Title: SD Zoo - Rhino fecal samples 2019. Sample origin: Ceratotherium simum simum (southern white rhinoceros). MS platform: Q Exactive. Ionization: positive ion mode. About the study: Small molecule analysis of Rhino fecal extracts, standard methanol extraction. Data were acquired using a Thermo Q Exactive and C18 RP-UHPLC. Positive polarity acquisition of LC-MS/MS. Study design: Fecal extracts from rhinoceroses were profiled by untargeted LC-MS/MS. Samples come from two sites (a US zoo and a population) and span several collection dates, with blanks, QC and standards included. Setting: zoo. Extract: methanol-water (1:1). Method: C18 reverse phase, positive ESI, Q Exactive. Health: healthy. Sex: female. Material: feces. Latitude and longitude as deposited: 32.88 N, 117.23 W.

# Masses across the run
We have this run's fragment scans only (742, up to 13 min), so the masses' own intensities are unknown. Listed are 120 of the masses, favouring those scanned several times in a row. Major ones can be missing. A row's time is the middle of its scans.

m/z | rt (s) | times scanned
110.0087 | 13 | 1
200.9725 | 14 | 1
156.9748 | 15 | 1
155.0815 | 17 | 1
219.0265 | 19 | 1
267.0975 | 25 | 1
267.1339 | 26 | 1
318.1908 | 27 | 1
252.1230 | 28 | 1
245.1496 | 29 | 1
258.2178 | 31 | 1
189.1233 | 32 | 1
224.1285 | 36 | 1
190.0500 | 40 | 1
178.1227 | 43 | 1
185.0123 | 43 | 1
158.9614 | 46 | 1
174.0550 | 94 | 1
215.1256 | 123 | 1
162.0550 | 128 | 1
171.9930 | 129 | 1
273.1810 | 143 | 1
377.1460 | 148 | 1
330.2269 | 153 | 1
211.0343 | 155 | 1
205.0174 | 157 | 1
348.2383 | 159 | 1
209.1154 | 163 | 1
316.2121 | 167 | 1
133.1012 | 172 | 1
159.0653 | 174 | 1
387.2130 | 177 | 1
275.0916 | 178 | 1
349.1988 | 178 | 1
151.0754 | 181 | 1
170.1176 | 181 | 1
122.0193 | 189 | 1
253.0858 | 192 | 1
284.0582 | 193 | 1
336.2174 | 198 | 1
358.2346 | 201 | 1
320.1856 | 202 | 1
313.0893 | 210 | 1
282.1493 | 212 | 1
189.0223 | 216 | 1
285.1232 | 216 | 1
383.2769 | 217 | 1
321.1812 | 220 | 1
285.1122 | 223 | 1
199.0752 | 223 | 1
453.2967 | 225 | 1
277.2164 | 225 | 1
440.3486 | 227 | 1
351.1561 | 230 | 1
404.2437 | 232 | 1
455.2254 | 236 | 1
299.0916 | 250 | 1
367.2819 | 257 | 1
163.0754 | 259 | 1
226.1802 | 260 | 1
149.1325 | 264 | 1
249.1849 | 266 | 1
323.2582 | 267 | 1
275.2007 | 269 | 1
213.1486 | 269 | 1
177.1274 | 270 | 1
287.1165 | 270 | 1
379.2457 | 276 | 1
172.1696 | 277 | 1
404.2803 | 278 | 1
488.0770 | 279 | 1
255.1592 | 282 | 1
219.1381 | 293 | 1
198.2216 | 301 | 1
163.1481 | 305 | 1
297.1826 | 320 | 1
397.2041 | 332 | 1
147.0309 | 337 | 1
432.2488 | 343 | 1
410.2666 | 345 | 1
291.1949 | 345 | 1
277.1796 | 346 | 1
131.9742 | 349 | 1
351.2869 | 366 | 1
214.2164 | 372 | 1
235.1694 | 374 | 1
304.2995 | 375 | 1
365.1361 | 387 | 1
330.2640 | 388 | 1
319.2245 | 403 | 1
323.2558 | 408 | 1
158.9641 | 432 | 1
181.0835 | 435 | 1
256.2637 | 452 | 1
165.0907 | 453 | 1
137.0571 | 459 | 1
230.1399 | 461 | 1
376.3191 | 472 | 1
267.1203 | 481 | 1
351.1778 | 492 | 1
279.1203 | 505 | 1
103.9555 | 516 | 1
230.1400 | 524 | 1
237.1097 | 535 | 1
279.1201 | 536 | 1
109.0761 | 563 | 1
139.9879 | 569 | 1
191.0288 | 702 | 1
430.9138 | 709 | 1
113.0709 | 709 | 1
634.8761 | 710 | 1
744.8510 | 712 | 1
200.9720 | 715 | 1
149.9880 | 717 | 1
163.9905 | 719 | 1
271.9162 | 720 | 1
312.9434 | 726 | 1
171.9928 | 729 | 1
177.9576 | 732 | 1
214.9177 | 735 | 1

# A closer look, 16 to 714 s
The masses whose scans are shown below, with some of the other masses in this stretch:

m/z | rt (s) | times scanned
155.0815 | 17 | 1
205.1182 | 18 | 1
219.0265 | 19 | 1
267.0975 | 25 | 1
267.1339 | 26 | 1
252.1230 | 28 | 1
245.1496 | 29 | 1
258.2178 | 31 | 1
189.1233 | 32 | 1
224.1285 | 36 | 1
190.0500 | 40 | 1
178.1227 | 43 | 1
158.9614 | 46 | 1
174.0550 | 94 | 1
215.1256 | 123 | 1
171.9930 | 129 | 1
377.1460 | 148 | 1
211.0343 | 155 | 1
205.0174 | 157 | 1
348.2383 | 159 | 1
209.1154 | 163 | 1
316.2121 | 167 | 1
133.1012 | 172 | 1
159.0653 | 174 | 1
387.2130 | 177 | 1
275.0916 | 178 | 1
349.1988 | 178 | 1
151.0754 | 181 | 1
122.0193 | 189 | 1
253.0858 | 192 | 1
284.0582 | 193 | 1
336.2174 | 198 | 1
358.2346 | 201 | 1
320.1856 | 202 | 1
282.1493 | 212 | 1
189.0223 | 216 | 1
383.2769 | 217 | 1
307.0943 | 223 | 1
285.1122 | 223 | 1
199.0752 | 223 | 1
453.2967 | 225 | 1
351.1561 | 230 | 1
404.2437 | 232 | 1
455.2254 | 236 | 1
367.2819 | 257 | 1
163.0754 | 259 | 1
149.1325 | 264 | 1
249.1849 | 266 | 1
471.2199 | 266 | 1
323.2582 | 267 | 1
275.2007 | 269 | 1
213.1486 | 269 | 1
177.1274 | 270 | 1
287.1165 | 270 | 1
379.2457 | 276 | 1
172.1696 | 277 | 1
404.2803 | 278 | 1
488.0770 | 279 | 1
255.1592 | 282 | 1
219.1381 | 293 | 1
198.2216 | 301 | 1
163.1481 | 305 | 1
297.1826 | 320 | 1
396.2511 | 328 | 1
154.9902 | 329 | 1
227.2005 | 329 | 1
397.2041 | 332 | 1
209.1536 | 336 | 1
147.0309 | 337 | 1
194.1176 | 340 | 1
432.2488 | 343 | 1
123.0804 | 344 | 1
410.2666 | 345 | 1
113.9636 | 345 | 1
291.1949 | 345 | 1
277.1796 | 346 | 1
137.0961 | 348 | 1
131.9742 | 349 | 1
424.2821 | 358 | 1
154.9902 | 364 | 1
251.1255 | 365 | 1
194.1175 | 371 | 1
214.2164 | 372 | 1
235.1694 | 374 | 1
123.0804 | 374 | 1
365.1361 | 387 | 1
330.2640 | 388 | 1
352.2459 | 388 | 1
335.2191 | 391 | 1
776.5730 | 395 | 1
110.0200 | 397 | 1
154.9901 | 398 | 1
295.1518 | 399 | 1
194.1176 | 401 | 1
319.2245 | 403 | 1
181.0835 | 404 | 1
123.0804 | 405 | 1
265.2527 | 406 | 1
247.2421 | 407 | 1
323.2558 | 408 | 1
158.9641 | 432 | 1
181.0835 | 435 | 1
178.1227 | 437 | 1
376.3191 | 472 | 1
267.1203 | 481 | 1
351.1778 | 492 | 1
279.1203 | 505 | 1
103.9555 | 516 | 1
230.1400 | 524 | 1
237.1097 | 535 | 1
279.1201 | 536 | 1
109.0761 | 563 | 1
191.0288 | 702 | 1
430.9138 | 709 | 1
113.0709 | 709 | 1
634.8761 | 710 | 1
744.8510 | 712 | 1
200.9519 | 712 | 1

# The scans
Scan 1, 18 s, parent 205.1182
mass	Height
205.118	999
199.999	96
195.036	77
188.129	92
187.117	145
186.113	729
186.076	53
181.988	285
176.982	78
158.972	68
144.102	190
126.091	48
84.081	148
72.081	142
Ion formula C8H17N2O4+; adduct and structure open. This ion alone may not settle the call.

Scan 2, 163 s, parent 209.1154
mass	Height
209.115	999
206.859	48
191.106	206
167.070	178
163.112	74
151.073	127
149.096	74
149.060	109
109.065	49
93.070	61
Mass differences fit H2O to 191.106. Low-mass fragments fit 149.096 C10H13O+, 93.070 C7H9+.

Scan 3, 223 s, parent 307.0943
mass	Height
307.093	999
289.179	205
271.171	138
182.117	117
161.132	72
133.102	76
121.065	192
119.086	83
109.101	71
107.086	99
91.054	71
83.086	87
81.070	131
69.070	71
Tentative composition C17H16NaO4+. This ion alone may not settle the call.

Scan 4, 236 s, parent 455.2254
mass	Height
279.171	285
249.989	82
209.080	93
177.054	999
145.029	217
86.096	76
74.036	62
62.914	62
Tentative composition C19H31N6O7+. This spectrum alone may not be enough to confirm it.
Structure candidates for C19H30N6O7 [M+H]+, most likely first:
  NCC(=O)N1CCCC1C(=O)N1CCCC1C(=O)NC(CCC(N)=O)C(=O)NCC(=O)O (in silico) 0.14
  other 0.86
Fragment ions:
  86.096 C5H12N+
  145.029 C9H5O2+
  177.054 C10H9O3+
  279.171 C15H23N2O3+ loss of C4H8N4O4

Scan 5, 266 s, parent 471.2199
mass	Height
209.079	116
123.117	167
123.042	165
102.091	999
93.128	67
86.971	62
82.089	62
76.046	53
Low-mass fragments fit 123.117 C9H15+, 102.091 C5H12NO+.

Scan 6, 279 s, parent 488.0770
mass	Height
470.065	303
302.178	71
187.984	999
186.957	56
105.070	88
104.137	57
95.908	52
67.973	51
Low-mass fragments fit 105.070 C8H9+. Candidate ion formulas, none certain: C18H19FN3O10S+, score 0.09.

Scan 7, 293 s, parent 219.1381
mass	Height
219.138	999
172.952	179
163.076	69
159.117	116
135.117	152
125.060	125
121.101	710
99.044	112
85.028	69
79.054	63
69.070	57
Tentative composition C14H19O2+.
Fragment ions:
  69.070 C5H9+ loss of C9H10O2
  79.054 C6H7+ loss of C8H12O2
  85.028 C4H5O2+ loss of C10H14
  99.044 C5H7O2+ loss of C9H12
  121.101 C9H13+ loss of C5H6O2
  125.060 C7H9O2+ loss of C7H10
  135.117 C10H15+ loss of C4H4O2
  159.117 C12H15+ loss of C2H4O2
  163.076 C10H11O2+ loss of C4H8
  219.138 C14H19O2+ precursor

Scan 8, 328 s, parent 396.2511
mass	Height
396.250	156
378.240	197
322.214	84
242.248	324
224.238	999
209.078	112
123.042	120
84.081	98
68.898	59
Ion C18H39NO6P+, likely [M+H]+ of C18H38NO6P; structure open.
Fragment ions:
  84.081 C5H10N+
  224.238 C15H30N+ loss of C3H9O6P
  242.248 C15H32NO+ loss of C3H7O5P
  322.214 C15H33NO4P+ loss of C3H6O2
  378.240 C18H37NO5P+ loss of H2O
  396.250 C18H39NO6P+ precursor

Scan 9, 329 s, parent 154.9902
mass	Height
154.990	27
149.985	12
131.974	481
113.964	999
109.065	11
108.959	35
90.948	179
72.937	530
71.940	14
Reads as inorganic or metal-containing ion.

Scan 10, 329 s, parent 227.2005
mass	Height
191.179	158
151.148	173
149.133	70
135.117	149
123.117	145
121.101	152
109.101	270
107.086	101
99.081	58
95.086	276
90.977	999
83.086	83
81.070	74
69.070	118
Ion C14H27O2+, likely [M+H]+ of C14H26O2; structure open.
Fragment ions:
  69.070 C5H9+ loss of C9H18O2
  81.070 C6H9+ loss of C8H18O2
  83.086 C6H11+ loss of C8H16O2
  95.086 C7H11+ loss of C7H16O2
  99.081 C6H11O+ loss of C8H16O
  107.086 C8H11+
  109.101 C8H13+ loss of C6H14O2
  121.101 C9H13+
  123.117 C9H15+ loss of C5H12O2
  149.133 C11H17+
  151.148 C11H19+ loss of C3H8O2
  191.179 C14H23+ loss of 2 H2O

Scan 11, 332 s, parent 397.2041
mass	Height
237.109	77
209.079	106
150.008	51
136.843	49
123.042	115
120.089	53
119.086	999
Low-mass fragments fit 119.086 C9H11+.

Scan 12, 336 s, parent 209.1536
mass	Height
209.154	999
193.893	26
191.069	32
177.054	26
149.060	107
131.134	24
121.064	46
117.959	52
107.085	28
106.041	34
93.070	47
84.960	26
Tentative composition C13H21O2+.

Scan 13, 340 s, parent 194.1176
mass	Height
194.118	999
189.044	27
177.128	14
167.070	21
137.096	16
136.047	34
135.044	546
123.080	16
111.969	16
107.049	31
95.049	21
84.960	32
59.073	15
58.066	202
[M]+ of C11H16NO2; best candidate, uncertain: (4-carboxyphenyl)methyl-trimethylazanium, C[N+](C)(C)Cc1ccc(C(=O)O)cc1.
Structure candidates for C11H16NO2 [M]+, most likely first:
  (4-carboxyphenyl)methyl-trimethylazanium, C[N+](C)(C)Cc1ccc(C(=O)O)cc1 0.56
  (3-carboxyphenyl)methyl-trimethylazanium, C[N+](C)(C)Cc1cccc(C(=O)O)c1 0.06
  other 0.38
Fragment ions:
  58.066 C3H8N+ loss of C8H8O2
  107.049 C7H7O+ loss of C4H9NO
  135.044 C8H7O2+ loss of C3H9N
  194.118 C11H16NO2+ precursor

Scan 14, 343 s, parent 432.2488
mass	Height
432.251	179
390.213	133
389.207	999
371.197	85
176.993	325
Likely the lipid LPE O-14:1 (C19H40NO6P, [M+Na]+).
Fragment ions:
  176.993 C3H7NaO5P+
  371.197 C17H33NaO5P+ loss of C2H7NO
  389.207 C17H35NaO6P+ loss of C2H5N
  432.251 C19H40NNaO6P+ precursor

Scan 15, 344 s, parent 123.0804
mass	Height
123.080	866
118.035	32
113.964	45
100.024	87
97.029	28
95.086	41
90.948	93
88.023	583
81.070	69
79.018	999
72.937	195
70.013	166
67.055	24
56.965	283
Ion C8H11O+, likely [M+H]+ of C8H10O; structure open.

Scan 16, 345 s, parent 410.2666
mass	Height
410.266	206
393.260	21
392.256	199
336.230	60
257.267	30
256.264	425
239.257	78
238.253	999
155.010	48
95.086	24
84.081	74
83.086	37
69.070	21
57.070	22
Appears at about the same time as scan 14, and together they fit one molecule, C19H40NO6P, as [M+Na]+ there and [M+H]+ here. [M+H]+ of LPE O-14:1, C19H40NO6P.
Fragment ions:
  84.081 C5H10N+
  155.010 C3H8O5P+
  238.253 C16H32N+ loss of C3H9O6P
  256.264 C16H34NO+ loss of C3H7O5P
  336.230 C16H35NO4P+ loss of C3H6O2
  392.256 C19H39NO5P+ loss of H2O
  410.266 C19H41NO6P+ precursor

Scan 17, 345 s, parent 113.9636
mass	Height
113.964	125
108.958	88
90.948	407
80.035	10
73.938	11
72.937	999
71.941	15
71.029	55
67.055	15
Reads as iron adduct ion (FeC2H4NO+).

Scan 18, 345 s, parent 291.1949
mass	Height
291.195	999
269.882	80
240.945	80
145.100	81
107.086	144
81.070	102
Ion formula C18H27O3+; adduct and structure open. This scan alone may not settle the call.
Fragment ions:
  81.070 C6H9+
  107.086 C8H11+ loss of C10H16O3
  291.195 C18H27O3+ precursor

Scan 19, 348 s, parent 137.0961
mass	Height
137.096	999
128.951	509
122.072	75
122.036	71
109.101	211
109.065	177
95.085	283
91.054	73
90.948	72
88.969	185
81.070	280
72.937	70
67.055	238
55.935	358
Ion formula C9H13O+; adduct and structure open.

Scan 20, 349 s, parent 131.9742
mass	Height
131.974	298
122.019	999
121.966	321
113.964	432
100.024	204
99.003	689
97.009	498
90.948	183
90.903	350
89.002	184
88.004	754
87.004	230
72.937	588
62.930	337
Reads as inorganic or metal-containing ion.

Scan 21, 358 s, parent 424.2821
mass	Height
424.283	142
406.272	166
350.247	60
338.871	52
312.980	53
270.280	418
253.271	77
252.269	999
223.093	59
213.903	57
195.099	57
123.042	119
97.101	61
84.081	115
Ion C20H43NO6P+, likely [M+H]+ of C20H42NO6P; structure open. Class: Glycerophospholipids.
Fragment ions:
  84.081 C5H10N+
  97.101 C7H13+
  252.269 C17H34N+ loss of C3H9O6P
  270.280 C17H36NO+ loss of C3H7O5P
  406.272 C20H41NO5P+ loss of H2O
  424.283 C20H43NO6P+ precursor

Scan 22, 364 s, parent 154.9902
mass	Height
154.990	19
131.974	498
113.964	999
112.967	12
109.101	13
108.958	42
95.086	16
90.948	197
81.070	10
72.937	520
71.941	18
Reads as inorganic or metal-containing ion.

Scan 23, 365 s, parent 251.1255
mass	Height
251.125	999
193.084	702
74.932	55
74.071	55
Tentative composition C12H20NaO4+.
Fragment ions:
  193.084 C9H14NaO3+ loss of C3H6O
  251.125 C12H20NaO4+ precursor

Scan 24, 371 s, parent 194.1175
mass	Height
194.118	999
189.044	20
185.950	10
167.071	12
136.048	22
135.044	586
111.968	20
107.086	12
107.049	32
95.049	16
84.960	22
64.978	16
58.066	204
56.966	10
[M]+ of C11H16NO2; best candidate, uncertain: (4-carboxyphenyl)methyl-trimethylazanium, C[N+](C)(C)Cc1ccc(C(=O)O)cc1.
Structure candidates for C11H16NO2 [M]+, most likely first:
  (4-carboxyphenyl)methyl-trimethylazanium, C[N+](C)(C)Cc1ccc(C(=O)O)cc1 0.57
  (3-carboxyphenyl)methyl-trimethylazanium, C[N+](C)(C)Cc1cccc(C(=O)O)c1 0.06
  other 0.37
Fragment ions:
  58.066 C3H8N+ loss of C8H8O2
  107.049 C7H7O+ loss of C4H9NO
  135.044 C8H7O2+ loss of C3H9N
  194.118 C11H16NO2+ precursor

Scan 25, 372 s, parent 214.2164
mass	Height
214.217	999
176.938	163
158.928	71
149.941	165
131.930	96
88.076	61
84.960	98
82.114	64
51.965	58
Tentative composition C13H28NO+. This spectrum alone may not be enough to confirm it.

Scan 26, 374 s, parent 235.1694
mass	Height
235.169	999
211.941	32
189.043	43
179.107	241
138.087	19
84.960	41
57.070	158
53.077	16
[M+H]+ of C15H22O2; best candidate, uncertain: 3,5-Ditert-butyl-4-hydroxybenzaldehyde, CC(C)(C)c1cc(C=O)cc(C(C)(C)C)c1O.
Structure candidates for C15H22O2 [M+H]+, most likely first:
  3,5-Ditert-butyl-4-hydroxybenzaldehyde, CC(C)(C)c1cc(C=O)cc(C(C)(C)C)c1O 0.52
  3,5-Di-tert-butylsalicylaldehyde, CC(C)(C)c1cc(C=O)c(O)c(C(C)(C)C)c1 0.06
  other 0.42
Fragment ions:
  57.070 C4H9+ loss of C11H14O2
  179.107 C11H15O2+ loss of C4H8
  235.169 C15H23O2+ precursor

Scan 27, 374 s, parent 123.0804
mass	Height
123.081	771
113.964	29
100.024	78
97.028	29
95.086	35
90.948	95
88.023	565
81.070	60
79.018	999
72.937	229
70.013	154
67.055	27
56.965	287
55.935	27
Ion C8H11O+, likely [M+H]+ of C8H10O; structure open.

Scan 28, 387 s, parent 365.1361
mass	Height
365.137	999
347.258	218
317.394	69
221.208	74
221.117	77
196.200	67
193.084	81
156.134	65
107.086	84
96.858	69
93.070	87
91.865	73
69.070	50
Tentative composition C20H22NaO5+. This scan alone may not settle the call.

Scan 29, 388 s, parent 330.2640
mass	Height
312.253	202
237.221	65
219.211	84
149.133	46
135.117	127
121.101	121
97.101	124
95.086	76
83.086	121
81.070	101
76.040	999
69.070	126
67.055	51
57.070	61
[M+H]+ of 3-hydroxyhexadecanoyl glycine (C18H35NO4); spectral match. C(C)CCCCCCCCCCCC(O)CC(=O)NCC(=O)O The spectrum does not place double bonds or branches.
Fragment ions:
  57.070 C4H9+
  67.055 C5H7+
  69.070 C5H9+
  76.040 C2H6NO2+
  81.070 C6H9+
  83.086 C6H11+
  95.086 C7H11+
  97.101 C7H13+
  121.101 C9H13+
  135.117 C10H15+
  149.133 C11H17+
  219.211 C16H27+
  237.221 C16H29O+ loss of C2H7NO3
  312.253 C18H34NO3+ loss of H2O

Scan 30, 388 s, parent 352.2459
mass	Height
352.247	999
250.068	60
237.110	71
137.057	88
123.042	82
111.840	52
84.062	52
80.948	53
Elutes with scan 29, and together they fit one molecule, C18H35NO4, as [M+H]+ there and [M+Na]+ here. That would make the ion C18H35NNaO4+.
Structure candidates for C18H35NO4 [M+Na]+, most likely first:
  3-[2-carboxyethyl(dodecyl)amino]propanoic acid, CCCCCCCCCCCCN(CCC(=O)O)CCC(=O)O 0.16
  CCCOCCCCCCCCCC(=O)NC(C(=O)O)C(C)C (in silico) 0.07
  2-(dodecoxycarbonylamino)-3-methylbutanoic acid, CCCCCCCCCCCCOC(=O)NC(C(=O)O)C(C)C 0.05
  other 0.72
Fragment ions:
  123.042 C5H8NaO2+
  137.057 C6H10NaO2+
  237.110 C11H18NaO4+ loss of C7H17N
  352.247 C18H35NNaO4+ precursor

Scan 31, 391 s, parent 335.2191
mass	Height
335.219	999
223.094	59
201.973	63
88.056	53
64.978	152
Tentative composition C18H32NaO4+. This scan alone may not settle the call.

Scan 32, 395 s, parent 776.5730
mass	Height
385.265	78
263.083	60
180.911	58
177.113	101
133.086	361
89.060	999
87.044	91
Tentative composition C38H82NO14+. Class: Organooxygen compounds.
Structure candidates for C38H78O14 [M+NH4]+, most likely first:
  CCCCCCCCCCCCOCCOCCOCCOCCOCCOCCOCCOCCOCCOCCOCCOCCOCCO 0.42
  other 0.58
Fragment ions:
  87.044 C4H7O2+
  89.060 C4H9O2+
  133.086 C6H13O3+
  177.113 C8H17O4+

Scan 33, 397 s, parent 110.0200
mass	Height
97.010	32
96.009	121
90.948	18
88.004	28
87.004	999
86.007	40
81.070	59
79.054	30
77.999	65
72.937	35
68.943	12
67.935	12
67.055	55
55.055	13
No confident match or formula.

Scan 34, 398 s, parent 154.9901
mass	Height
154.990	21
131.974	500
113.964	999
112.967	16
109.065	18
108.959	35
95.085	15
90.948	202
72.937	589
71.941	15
Reads as inorganic or metal-containing ion.

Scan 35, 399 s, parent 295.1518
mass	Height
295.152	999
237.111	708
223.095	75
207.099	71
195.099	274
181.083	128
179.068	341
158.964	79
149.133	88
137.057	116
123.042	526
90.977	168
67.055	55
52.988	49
Ion C14H24NaO5+, likely [M+Na]+ of C14H24O5; structure open.
Structure candidates for C14H24O5 [M+Na]+, most likely first:
  CC(CC1COC(C)(C)O1)C1OC(C)(C)OC1C=O 0.10
  CC=CC1OC(C)(C)OC1C(O)C1COC(C)(C)O1 0.05
  other 0.85
Fragment ions:
  67.055 C5H7+
  123.042 C5H8NaO2+ loss of C9H16O3
  137.057 C6H10NaO2+ loss of C8H14O3
  149.133 C11H17+ loss of C3H7NaO5
  179.068 C8H12NaO3+ loss of C6H12O2
  181.083 C8H14NaO3+ loss of C6H10O2
  195.099 C9H16NaO3+ loss of C5H8O2
  207.099 C10H16NaO3+ loss of C4H8O2
  223.095 C10H16NaO4+ loss of C4H8O
  237.111 C11H18NaO4+ loss of C3H6O
  295.152 C14H24NaO5+ precursor

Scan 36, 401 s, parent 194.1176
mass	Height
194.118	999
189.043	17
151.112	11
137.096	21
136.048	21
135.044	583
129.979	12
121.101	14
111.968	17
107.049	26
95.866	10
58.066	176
[M]+ of C11H16NO2; best candidate, uncertain: (4-carboxyphenyl)methyl-trimethylazanium, C[N+](C)(C)Cc1ccc(C(=O)O)cc1.
Structure candidates for C11H16NO2 [M]+, most likely first:
  (4-carboxyphenyl)methyl-trimethylazanium, C[N+](C)(C)Cc1ccc(C(=O)O)cc1 0.58
  (3-carboxyphenyl)methyl-trimethylazanium, C[N+](C)(C)Cc1cccc(C(=O)O)c1 0.06
  other 0.36
Fragment ions:
  58.066 C3H8N+ loss of C8H8O2
  107.049 C7H7O+ loss of C4H9NO
  135.044 C8H7O2+ loss of C3H9N
  194.118 C11H16NO2+ precursor

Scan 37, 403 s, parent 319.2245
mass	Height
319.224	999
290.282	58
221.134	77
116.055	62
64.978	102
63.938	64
Ion formula C18H32NaO3+; adduct and structure open. This ion alone may not settle the call.

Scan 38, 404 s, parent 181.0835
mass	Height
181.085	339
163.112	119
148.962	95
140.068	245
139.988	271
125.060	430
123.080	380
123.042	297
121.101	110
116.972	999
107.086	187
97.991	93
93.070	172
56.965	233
Tentative composition C8H14NaO3+. This spectrum alone may not be enough to confirm it.

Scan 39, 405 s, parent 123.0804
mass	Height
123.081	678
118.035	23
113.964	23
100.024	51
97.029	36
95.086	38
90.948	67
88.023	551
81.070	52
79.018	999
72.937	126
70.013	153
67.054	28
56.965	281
Ion C8H11O+, likely [M+H]+ of C8H10O; structure open.

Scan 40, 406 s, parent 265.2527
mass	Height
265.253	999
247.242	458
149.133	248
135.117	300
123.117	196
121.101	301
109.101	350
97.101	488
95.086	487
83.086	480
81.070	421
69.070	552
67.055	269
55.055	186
Lipid FA 18:1 (C18H34O2, [M+H-H2O]+), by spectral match.
Fragment ions:
  55.055 C4H7+
  67.055 C5H7+ loss of C13H26O
  69.070 C5H9+ loss of C13H24O
  81.070 C6H9+ loss of C12H24O
  83.086 C6H11+ loss of C12H22O
  95.086 C7H11+ loss of C11H22O
  97.101 C7H13+ loss of C11H20O
  109.101 C8H13+ loss of C10H20O
  121.101 C9H13+ loss of C9H20O
  123.117 C9H15+ loss of C9H18O
  135.117 C10H15+ loss of C8H18O
  149.133 C11H17+ loss of C7H16O
  247.242 C18H31+ loss of H2O
  265.253 C18H33O+ precursor

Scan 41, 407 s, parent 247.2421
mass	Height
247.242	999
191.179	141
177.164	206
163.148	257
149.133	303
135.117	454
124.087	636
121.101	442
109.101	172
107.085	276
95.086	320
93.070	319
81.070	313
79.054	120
Elutes with scan 40, and the two masses fit one molecule, C18H34O2, as [M+H-H2O]+ there and [M+H-2H2O]+ here. That would make the ion C18H31+.
Fragment ions:
  79.054 C6H7+ loss of C12H24
  81.070 C6H9+ loss of C12H22
  93.070 C7H9+ loss of C11H22
  95.086 C7H11+ loss of C11H20
  107.085 C8H11+ loss of C10H20
  109.101 C8H13+ loss of C10H18
  121.101 C9H13+ loss of C9H18
  135.117 C10H15+ loss of C8H16
  149.133 C11H17+ loss of C7H14
  163.148 C12H19+ loss of C6H12
  177.164 C13H21+ loss of C5H10
  191.179 C14H23+ loss of C4H8
  247.242 C18H31+ precursor

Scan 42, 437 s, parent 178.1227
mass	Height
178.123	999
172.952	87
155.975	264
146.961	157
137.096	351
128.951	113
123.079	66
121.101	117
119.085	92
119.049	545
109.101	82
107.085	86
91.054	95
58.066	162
Ion C11H16NO+, likely [M]+ of C11H16NO; structure open.
Structure candidates for C11H16NO [M]+, most likely first:
  (2-formylphenyl)methyl-trimethylazanium, C[N+](C)(C)Cc1ccccc1C=O 0.17
  trimethyl(phenacyl)azanium, C[N+](C)(C)CC(=O)c1ccccc1 0.14
  (3-formylphenyl)methyl-trimethylazanium, C[N+](C)(C)Cc1cccc(C=O)c1 0.12
  (4-formylphenyl)methyl-trimethylazanium, C[N+](C)(C)Cc1ccc(C=O)cc1 0.10
  other 0.47
Fragment ions:
  58.066 C3H8N+ loss of C8H8O
  91.054 C7H7+ loss of C4H9NO
  107.085 C8H11+ loss of C3H5NO
  109.101 C8H13+ loss of C3H3NO
  119.049 C8H7O+ loss of C3H9N
  119.085 C9H11+ loss of C2H5NO
  121.101 C9H13+ loss of C2H3NO
  137.096 C9H13O+ loss of C2H3N
  178.123 C11H16NO+ precursor

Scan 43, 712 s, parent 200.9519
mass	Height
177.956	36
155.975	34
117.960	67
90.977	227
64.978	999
Reads as inorganic or metal-containing ion.

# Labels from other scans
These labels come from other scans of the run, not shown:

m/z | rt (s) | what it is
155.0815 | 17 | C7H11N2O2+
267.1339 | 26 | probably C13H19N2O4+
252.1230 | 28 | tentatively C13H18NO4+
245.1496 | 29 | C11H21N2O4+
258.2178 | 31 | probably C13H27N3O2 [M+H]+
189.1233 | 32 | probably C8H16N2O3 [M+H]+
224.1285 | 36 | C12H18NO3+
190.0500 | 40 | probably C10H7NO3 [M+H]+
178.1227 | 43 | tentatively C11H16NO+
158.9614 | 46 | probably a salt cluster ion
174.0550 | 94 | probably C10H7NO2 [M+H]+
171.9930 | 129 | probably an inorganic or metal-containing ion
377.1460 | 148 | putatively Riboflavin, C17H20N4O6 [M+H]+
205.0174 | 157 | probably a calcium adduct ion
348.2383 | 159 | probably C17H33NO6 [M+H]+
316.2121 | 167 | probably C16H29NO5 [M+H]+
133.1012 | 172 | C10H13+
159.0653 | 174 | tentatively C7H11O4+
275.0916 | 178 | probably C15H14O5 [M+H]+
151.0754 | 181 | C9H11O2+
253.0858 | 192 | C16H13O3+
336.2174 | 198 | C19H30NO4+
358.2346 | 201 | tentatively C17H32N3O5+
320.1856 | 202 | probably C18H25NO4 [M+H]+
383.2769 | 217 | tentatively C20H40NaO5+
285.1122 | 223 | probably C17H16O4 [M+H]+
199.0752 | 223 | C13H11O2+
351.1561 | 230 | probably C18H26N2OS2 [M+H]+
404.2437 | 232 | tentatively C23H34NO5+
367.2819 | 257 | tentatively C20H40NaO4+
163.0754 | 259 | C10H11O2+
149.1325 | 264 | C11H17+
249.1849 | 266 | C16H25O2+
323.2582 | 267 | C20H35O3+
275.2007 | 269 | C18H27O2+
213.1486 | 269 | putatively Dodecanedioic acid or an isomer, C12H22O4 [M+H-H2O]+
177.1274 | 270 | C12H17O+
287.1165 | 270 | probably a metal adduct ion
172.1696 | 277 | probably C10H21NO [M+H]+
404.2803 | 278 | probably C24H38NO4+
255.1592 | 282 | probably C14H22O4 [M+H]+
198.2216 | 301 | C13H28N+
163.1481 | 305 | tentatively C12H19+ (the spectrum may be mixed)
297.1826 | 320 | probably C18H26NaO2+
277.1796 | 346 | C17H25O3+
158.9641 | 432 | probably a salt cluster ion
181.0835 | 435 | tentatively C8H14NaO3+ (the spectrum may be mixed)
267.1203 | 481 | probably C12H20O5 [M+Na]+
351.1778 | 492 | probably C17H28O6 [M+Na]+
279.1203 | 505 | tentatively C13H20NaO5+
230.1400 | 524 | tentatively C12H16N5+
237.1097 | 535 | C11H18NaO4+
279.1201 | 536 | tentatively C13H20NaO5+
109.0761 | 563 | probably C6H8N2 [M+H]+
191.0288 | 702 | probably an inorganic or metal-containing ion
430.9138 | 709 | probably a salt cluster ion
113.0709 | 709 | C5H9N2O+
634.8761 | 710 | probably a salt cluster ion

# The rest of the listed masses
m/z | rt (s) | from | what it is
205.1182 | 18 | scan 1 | probably C8H17N2O4+
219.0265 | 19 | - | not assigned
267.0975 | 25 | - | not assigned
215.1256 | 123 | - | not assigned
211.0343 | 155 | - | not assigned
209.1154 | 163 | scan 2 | not assigned
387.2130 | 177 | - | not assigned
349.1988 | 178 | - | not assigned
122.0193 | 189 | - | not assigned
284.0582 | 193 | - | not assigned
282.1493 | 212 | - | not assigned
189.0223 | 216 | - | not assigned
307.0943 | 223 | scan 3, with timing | probably [M+Na]+ of the molecule that gives 285.1122 (C17H16O4)
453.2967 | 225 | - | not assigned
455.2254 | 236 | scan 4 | tentatively C19H31N6O7+
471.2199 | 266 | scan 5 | not assigned
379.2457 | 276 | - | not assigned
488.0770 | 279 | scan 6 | not assigned
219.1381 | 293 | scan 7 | tentatively C14H19O2+
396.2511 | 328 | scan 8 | probably C18H38NO6P [M+H]+
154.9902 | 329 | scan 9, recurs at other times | probably an inorganic or metal-containing ion (perhaps background, or a peak's tail)
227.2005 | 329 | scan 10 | probably C14H26O2 [M+H]+
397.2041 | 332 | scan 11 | not assigned
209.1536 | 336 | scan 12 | tentatively C13H21O2+
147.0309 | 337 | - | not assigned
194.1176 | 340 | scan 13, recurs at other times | tentatively (4-carboxyphenyl)methyl-trimethylazanium, C11H16NO2 [M]+, usually a lab contaminant (perhaps background, or a peak's tail)
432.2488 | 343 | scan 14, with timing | probably [M+Na]+ of the molecule that gives 410.2666 (LPE O-14:1)
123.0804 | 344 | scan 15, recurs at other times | probably C8H10O [M+H]+ (perhaps background, or a peak's tail)
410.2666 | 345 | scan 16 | LPE O-14:1, C19H40NO6P [M+H]+
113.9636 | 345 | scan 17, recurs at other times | probably an iron adduct ion (perhaps background, or a peak's tail)
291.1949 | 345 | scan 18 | probably C18H27O3+
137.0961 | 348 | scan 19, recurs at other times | probably C9H13O+ (perhaps background, or a peak's tail)
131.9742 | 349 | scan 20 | probably an inorganic or metal-containing ion
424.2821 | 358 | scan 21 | probably C20H42NO6P [M+H]+
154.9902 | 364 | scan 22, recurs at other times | probably an inorganic or metal-containing ion (perhaps background, or a peak's tail)
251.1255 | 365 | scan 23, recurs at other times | tentatively C12H20NaO4+ (perhaps background, or a peak's tail)
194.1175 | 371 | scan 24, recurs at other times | tentatively (4-carboxyphenyl)methyl-trimethylazanium, C11H16NO2 [M]+, usually a lab contaminant (perhaps background, or a peak's tail)
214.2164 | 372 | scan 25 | tentatively C13H28NO+
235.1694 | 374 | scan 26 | tentatively 3,5-Ditert-butyl-4-hydroxybenzaldehyde, C15H22O2 [M+H]+, usually a lab contaminant
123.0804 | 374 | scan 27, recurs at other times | probably C8H10O [M+H]+ (perhaps background, or a peak's tail)
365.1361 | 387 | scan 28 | tentatively C20H22NaO5+
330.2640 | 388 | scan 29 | putatively 3-hydroxyhexadecanoyl glycine or an isomer, C18H35NO4 [M+H]+
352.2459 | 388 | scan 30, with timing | probably [M+Na]+ of the molecule that gives 330.2640 (putatively 3-hydroxyhexadecanoyl glycine or an isomer)
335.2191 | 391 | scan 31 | tentatively C18H32NaO4+
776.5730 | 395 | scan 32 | tentatively C38H82NO14+
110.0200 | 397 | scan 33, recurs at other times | not assigned (perhaps background, or a peak's tail)
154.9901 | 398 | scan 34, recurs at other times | probably an inorganic or metal-containing ion (perhaps background, or a peak's tail)
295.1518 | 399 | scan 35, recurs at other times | probably C14H24O5 [M+Na]+ (perhaps background, or a peak's tail)
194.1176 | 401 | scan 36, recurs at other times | tentatively (4-carboxyphenyl)methyl-trimethylazanium, C11H16NO2 [M]+, usually a lab contaminant (perhaps background, or a peak's tail)
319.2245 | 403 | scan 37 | probably C18H32NaO3+
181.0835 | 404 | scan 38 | tentatively C8H14NaO3+
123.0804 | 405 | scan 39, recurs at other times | probably C8H10O [M+H]+ (perhaps background, or a peak's tail)
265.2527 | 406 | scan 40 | putatively FA 18:1, C18H34O2 [M+H-H2O]+
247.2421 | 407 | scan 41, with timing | probably [M+H-2H2O]+ of the molecule that gives 265.2527 (putatively FA 18:1)
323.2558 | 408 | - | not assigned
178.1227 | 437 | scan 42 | probably C11H16NO [M]+
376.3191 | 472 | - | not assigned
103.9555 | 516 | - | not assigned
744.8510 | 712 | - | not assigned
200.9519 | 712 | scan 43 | probably an inorganic or metal-containing ion

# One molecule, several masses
- At 223 s, 2 masses probably come from one molecule, C17H16O4: 285.1122 [M+H]+ and 307.0943 [M+Na]+.
- At 345 s, 2 masses probably come from one molecule, LPE O-14:1 (C19H40NO6P): 410.2666 [M+H]+ and 432.2488 [M+Na]+.
- At 388 s, 2 masses probably come from one molecule, putatively 3-hydroxyhexadecanoyl glycine or an isomer (C18H35NO4): 330.2640 [M+H]+ and 352.2459 [M+Na]+.
- At 406 s, 2 masses probably come from one molecule, putatively FA 18:1 (C18H34O2): 265.2527 [M+H-H2O]+ and 247.2421 [M+H-2H2O]+.